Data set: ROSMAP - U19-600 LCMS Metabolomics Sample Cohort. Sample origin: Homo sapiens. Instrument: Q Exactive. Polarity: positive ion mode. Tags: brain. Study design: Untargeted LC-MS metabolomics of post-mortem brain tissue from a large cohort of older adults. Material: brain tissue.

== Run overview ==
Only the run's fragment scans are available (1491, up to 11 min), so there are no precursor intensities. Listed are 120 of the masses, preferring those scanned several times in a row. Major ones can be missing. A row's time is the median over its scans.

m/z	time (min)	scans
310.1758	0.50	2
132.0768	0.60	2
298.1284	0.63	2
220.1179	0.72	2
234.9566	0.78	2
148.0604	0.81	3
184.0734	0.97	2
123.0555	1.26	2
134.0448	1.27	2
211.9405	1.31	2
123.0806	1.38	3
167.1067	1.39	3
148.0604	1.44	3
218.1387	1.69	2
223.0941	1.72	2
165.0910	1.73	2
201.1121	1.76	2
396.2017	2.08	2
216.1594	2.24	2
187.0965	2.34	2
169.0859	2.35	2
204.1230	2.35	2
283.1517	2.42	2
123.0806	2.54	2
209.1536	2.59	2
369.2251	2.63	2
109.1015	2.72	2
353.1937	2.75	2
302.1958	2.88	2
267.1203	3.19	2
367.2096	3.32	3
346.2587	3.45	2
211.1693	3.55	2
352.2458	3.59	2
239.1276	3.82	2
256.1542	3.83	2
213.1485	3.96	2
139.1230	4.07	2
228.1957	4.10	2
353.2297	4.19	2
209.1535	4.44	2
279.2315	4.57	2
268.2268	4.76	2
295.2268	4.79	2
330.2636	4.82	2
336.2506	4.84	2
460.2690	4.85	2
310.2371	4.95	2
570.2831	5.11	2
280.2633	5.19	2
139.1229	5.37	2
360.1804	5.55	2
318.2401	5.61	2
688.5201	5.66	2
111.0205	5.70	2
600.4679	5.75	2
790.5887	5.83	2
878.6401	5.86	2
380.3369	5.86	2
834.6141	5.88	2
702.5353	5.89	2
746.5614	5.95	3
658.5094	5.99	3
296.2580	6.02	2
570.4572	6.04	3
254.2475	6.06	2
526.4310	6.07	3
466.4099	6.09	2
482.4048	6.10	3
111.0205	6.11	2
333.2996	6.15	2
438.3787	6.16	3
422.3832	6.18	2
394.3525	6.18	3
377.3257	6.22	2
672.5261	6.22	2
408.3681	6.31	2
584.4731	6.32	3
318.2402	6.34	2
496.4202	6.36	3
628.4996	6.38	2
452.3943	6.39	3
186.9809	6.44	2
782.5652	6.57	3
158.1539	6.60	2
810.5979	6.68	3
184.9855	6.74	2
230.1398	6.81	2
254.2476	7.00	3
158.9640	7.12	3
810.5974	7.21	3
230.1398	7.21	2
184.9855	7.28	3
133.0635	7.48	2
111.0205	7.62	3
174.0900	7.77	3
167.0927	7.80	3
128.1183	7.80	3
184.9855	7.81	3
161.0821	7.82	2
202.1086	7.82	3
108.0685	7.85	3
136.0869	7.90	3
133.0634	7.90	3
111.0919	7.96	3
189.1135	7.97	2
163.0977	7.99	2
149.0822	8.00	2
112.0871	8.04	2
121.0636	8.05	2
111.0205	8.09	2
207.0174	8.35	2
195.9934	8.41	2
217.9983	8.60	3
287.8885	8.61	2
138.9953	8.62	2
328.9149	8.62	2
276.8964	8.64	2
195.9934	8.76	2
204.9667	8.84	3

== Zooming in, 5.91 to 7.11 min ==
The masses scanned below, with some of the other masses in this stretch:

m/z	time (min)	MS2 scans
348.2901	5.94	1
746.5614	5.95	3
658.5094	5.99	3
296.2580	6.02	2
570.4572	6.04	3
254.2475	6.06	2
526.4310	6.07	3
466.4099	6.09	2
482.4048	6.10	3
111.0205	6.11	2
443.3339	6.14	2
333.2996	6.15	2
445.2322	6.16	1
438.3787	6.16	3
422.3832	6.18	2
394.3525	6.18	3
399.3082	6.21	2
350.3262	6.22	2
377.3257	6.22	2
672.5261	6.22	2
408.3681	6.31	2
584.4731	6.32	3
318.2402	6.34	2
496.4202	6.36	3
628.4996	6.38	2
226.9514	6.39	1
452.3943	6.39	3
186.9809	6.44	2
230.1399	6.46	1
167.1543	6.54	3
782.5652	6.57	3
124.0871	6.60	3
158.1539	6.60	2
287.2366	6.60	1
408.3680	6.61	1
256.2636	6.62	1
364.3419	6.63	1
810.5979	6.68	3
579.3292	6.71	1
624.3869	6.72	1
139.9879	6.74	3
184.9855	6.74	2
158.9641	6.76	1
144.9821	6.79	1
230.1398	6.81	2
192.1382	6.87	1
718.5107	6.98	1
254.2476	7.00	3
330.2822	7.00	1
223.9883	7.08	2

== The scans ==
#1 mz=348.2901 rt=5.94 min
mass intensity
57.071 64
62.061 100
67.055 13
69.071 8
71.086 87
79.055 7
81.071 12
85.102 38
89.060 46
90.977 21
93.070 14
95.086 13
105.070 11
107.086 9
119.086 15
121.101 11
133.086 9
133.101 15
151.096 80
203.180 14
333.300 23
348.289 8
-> [M+H]+ of NAE 20:4, C22H37NO2 (rule-based lipid annotation). The chain is known only by its carbons and double bonds.
Assigned peaks:
  348.289 C22H38NO2+ (precursor)
  203.180 C15H23+ loss of C7H15NO2
  133.101 C10H13+
  121.101 C9H13+
  119.086 C9H11+
  107.086 C8H11+
  105.070 C8H9+
  95.086 C7H11+
  93.070 C7H9+
  85.102 C6H13+
  81.071 C6H9+
  79.055 C6H7+
  71.086 C5H11+
  69.071 C5H9+
  67.055 C5H7+
  62.061 C2H8NO+
  57.071 C4H9+

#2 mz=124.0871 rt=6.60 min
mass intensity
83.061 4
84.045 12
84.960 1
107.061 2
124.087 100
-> Tentative composition C6H10N3+.

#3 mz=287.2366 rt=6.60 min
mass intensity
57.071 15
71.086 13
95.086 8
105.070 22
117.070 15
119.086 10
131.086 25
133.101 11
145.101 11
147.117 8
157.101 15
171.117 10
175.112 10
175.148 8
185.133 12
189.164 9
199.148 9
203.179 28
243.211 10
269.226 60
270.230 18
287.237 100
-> Ion C20H31O+, likely [M+H-H2O]+ of C20H32O2; structure open.
Assigned peaks:
  287.237 C20H31O+ (precursor)
  269.226 C20H29+ loss of H2O
  243.211 C18H27+ loss of C2H4O
  203.179 C15H23+ loss of C5H8O
  199.148 C15H19+ loss of C5H12O
  189.164 C14H21+ loss of C6H10O
  185.133 C14H17+ loss of C6H14O
  175.148 C13H19+ loss of C7H12O
  175.112 C12H15O+ loss of C8H16
  171.117 C13H15+ loss of C7H16O
  157.101 C12H13+ loss of C8H18O
  147.117 C11H15+ loss of C9H16O
  145.101 C11H13+ loss of C9H18O
  133.101 C10H13+ loss of C10H18O
  131.086 C10H11+ loss of C10H20O
  119.086 C9H11+ loss of C11H20O
  117.070 C9H9+ loss of C11H22O
  105.070 C8H9+ loss of C12H22O
  95.086 C7H11+ loss of C13H20O
  71.086 C5H11+
  57.071 C4H9+

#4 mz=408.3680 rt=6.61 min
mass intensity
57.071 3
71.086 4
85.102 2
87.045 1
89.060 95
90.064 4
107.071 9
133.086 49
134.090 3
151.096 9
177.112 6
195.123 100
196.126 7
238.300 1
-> Tentatively 2-[2-[2-(2-tetradecoxyethoxy)ethoxy]ethoxy]ethanol, CCCCCCCCCCCCCCOCCOCCOCCOCCO or a related isomer (C22H46O5, [M+NH4]+). Likely class: Organooxygen compounds.
Assigned peaks:
  195.123 C8H19O5+
  151.096 C6H15O4+
  107.071 C4H11O3+

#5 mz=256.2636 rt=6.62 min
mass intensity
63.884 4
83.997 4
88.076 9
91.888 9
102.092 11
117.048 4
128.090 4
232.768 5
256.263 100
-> Tentative composition C16H34NO+.

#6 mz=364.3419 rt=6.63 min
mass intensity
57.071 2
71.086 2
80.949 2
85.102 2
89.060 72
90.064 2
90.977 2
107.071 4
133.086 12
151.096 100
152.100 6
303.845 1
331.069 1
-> Tentatively 2-[2-(2-tetradecoxyethoxy)ethoxy]ethanol, CCCCCCCCCCCCCCOCCOCCOCCO or a related isomer (C20H42O4, [M+NH4]+). Likely class: Organooxygen compounds.
Assigned peaks:
  151.096 C6H15O4+

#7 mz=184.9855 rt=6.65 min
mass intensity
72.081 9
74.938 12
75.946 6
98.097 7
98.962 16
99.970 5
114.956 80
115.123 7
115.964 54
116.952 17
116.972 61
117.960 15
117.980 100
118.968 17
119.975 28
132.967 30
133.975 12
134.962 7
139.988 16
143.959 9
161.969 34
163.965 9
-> Reads as inorganic or metal-containing ion. A better scan would help confirm this.

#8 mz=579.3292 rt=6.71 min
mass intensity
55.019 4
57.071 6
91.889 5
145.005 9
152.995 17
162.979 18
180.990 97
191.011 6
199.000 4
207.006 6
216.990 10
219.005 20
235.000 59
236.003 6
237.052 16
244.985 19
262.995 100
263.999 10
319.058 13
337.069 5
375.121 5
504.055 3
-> Ion C28H52O10P+, likely [M+H]+ of C28H51O10P; structure open.
Assigned peaks:
  337.069 C12H18O9P+
  262.995 C8H8O8P+
  244.985 C8H6O7P+
  237.052 C8H14O6P+
  235.000 C7H8O7P+
  219.005 C7H8O6P+
  216.990 C7H6O6P+
  207.006 C6H8O6P+
  199.000 C4H8O7P+
  191.011 C6H8O5P+
  180.990 C4H6O6P+
  162.979 C4H4O5P+
  152.995 C3H6O5P+
  145.005 C5H6O3P+
  57.071 C4H9+
Structure candidates for C28H51O10P [M+H]+, most likely first:
  CCCCOC(=O)CC(C(=O)OCCCC)P(=O)(OCCCC)C(CC(=O)OCCCC)C(=O)OCCCC (in silico) 18%
  other 82%

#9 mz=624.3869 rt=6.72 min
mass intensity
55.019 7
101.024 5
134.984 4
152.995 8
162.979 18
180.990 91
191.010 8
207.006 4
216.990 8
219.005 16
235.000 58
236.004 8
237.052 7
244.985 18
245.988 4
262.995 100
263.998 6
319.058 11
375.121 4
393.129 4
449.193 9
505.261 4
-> Tentative composition C30H59NO10P+.
Assigned peaks:
  319.058 C12H16O8P+
  262.995 C8H8O8P+
  244.985 C8H6O7P+
  237.052 C8H14O6P+
  235.000 C7H8O7P+
  219.005 C7H8O6P+
  216.990 C7H6O6P+
  191.010 C6H8O5P+
  180.990 C4H6O6P+
  162.979 C4H4O5P+
  152.995 C3H6O5P+
  101.024 C4H5O3+
  55.019 C3H3O+

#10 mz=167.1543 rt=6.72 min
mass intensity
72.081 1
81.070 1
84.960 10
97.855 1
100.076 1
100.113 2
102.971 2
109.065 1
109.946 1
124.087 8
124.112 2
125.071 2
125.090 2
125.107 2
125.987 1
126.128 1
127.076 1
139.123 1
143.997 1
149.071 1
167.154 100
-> Reads as inorganic or metal-containing ion. A better scan would help confirm this.

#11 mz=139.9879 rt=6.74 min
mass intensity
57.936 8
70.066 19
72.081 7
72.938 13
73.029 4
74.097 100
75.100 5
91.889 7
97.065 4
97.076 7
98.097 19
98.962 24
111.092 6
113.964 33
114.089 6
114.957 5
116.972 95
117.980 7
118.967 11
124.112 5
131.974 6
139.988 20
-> Reads as inorganic or metal-containing ion.

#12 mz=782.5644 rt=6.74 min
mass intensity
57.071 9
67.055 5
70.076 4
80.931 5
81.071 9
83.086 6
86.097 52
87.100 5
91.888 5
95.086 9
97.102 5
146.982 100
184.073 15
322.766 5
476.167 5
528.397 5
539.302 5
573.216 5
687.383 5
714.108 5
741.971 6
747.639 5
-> Tentative composition C42H82NNaO8P+.
Assigned peaks:
  146.982 C2H5NaO4P+
  97.102 C7H13+
  95.086 C7H11+
  86.097 C5H12N+
  83.086 C6H11+
  81.071 C6H9+
  67.055 C5H7+
  57.071 C4H9+

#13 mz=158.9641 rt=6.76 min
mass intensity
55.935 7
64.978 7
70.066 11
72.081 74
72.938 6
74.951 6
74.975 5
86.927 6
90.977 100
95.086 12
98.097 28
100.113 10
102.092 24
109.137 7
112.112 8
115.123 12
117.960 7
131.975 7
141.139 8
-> Reads as salt cluster ion. A better scan would help confirm this.

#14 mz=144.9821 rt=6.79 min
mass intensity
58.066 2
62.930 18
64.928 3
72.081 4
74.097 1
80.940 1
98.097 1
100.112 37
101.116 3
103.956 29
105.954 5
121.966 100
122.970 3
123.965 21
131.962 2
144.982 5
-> Reads as inorganic or metal-containing ion.

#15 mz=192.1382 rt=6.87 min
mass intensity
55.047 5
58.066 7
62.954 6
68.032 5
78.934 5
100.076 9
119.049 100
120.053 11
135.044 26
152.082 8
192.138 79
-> The ion is C12H18NO+. A better scan would help confirm this.
Assigned peaks:
  192.138 C12H18NO+ (precursor)
  119.049 C8H7O+ loss of C4H11N
  100.076 C5H10NO+ loss of C7H8
  58.066 C3H8N+ loss of C9H10O

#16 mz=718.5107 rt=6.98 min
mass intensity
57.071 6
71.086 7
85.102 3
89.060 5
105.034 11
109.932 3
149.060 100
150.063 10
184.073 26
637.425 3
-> Tentatively CCCCCCCCCCCCCOCCOCCOCCOCCOCCOCCOCCOCCOCCOC(=O)c1ccccc1 or a related isomer (C38H68O11, [M+NH4]+). Likely class: Benzene and substituted derivatives.
Assigned peaks:
  149.060 C9H9O2+
  105.034 C7H5O+
  71.086 C5H11+
  57.071 C4H9+

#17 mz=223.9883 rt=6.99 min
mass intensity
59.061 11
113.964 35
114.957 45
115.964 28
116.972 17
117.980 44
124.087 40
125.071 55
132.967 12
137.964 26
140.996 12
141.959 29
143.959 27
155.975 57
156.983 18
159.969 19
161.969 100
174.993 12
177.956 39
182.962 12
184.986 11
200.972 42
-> Reads as inorganic or metal-containing ion.

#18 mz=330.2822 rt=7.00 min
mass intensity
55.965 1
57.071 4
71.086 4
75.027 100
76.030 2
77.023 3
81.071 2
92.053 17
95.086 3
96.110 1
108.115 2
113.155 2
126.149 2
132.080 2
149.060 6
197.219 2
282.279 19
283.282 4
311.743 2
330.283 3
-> Ion C19H40NOS+, likely [M+H]+ of C19H39NOS; structure open.
Assigned peaks:
  330.283 C19H40NOS+ (precursor)
  282.279 C18H36NO+ loss of CH4S
  92.053 C3H10NS+
  75.027 C3H7S+

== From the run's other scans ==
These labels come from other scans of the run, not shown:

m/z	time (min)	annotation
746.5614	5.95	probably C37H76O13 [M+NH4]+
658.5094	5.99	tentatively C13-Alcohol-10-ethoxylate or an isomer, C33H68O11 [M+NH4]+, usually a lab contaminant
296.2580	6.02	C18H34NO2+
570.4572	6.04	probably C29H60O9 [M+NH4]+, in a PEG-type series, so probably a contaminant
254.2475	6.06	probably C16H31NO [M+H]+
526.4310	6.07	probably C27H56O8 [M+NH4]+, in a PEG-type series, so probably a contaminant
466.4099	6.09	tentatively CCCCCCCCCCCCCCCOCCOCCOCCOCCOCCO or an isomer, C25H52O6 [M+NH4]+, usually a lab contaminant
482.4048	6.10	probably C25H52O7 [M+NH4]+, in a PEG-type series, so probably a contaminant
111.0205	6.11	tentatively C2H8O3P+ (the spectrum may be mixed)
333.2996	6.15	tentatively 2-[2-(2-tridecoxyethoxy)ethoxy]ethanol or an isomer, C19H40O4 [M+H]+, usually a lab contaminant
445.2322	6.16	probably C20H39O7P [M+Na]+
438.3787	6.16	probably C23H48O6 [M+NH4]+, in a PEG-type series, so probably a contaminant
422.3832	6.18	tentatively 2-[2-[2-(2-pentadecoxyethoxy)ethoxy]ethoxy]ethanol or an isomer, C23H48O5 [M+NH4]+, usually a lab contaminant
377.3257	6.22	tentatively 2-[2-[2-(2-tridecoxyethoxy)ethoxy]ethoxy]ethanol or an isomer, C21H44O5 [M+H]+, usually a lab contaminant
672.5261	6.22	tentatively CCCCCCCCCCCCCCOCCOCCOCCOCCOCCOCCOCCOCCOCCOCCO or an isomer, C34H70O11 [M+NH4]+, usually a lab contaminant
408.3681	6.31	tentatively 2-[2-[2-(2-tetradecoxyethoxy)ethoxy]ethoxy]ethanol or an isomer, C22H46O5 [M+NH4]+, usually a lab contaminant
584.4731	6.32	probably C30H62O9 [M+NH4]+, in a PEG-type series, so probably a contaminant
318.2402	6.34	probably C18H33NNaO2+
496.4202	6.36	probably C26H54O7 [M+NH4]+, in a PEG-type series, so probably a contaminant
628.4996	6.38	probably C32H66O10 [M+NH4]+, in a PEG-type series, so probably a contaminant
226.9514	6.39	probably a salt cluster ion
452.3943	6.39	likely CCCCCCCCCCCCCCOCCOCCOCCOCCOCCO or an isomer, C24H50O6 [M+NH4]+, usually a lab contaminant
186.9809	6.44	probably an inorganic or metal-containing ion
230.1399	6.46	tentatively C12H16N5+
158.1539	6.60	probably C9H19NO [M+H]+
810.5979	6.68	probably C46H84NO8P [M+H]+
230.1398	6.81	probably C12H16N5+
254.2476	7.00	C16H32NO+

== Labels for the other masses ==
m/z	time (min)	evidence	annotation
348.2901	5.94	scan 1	NAE 20:4, C22H37NO2 [M+H]+
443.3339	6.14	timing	probably [M+Na]+ of the molecule that gives 438.3787 (C23H48O6), in a PEG-type series, so probably a contaminant
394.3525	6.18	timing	probably [M+NH4]+ of the molecule that gives 377.3257 (C21H44O5), usually a lab contaminant
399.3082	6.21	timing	probably [M+Na]+ of the molecule that gives 377.3257 (C21H44O5), usually a lab contaminant
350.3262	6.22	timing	probably [M+NH4]+ of the molecule that gives 333.2996 (tentatively 2-[2-(2-tridecoxyethoxy)ethoxy]ethanol or an isomer), usually a lab contaminant
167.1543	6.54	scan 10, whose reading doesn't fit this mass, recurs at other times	no label (perhaps background, or a peak's tail)
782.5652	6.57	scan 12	tentatively C42H82NNaO8P+
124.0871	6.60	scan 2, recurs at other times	tentatively C6H10N3+ (perhaps background, or a peak's tail)
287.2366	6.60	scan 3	probably C20H32O2 [M+H-H2O]+
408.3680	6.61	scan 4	tentatively 2-[2-[2-(2-tetradecoxyethoxy)ethoxy]ethoxy]ethanol or an isomer, C22H46O5 [M+NH4]+, usually a lab contaminant
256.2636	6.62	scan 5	tentatively C16H34NO+
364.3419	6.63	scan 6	tentatively 2-[2-(2-tetradecoxyethoxy)ethoxy]ethanol or an isomer, C20H42O4 [M+NH4]+, usually a lab contaminant
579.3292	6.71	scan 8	probably C28H51O10P [M+H]+
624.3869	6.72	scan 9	tentatively C30H59NO10P+
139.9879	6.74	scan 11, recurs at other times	probably an inorganic or metal-containing ion (perhaps background, or a peak's tail)
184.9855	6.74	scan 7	probably an inorganic or metal-containing ion
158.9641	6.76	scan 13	probably a salt cluster ion
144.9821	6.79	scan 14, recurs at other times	probably an inorganic or metal-containing ion (perhaps background, or a peak's tail)
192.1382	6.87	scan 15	probably C12H18NO+
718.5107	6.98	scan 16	tentatively CCCCCCCCCCCCCOCCOCCOCCOCCOCCOCCOCCOCCOCCOC(=O)c1ccccc1 or an isomer, C38H68O11 [M+NH4]+, usually a lab contaminant
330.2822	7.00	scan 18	probably C19H39NOS [M+H]+
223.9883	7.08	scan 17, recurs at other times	probably an inorganic or metal-containing ion (perhaps background, or a peak's tail)

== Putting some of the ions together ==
- At 6.15 min, 2 masses probably come from one molecule, tentatively 2-[2-(2-tridecoxyethoxy)ethoxy]ethanol or an isomer (C19H40O4), usually a lab contaminant: 333.2996 [M+H]+ and 350.3262 [M+NH4]+.
- At 6.16 min, 2 masses probably come from one molecule, C23H48O6, in a PEG-type series, so probably a contaminant: 438.3787 [M+NH4]+ and 443.3339 [M+Na]+.
- At 6.22 min, 3 masses probably come from one molecule, tentatively 2-[2-[2-(2-tridecoxyethoxy)ethoxy]ethoxy]ethanol or an isomer (C21H44O5), usually a lab contaminant: 377.3257 [M+H]+, 399.3082 [M+Na]+ and 394.3525 [M+NH4]+.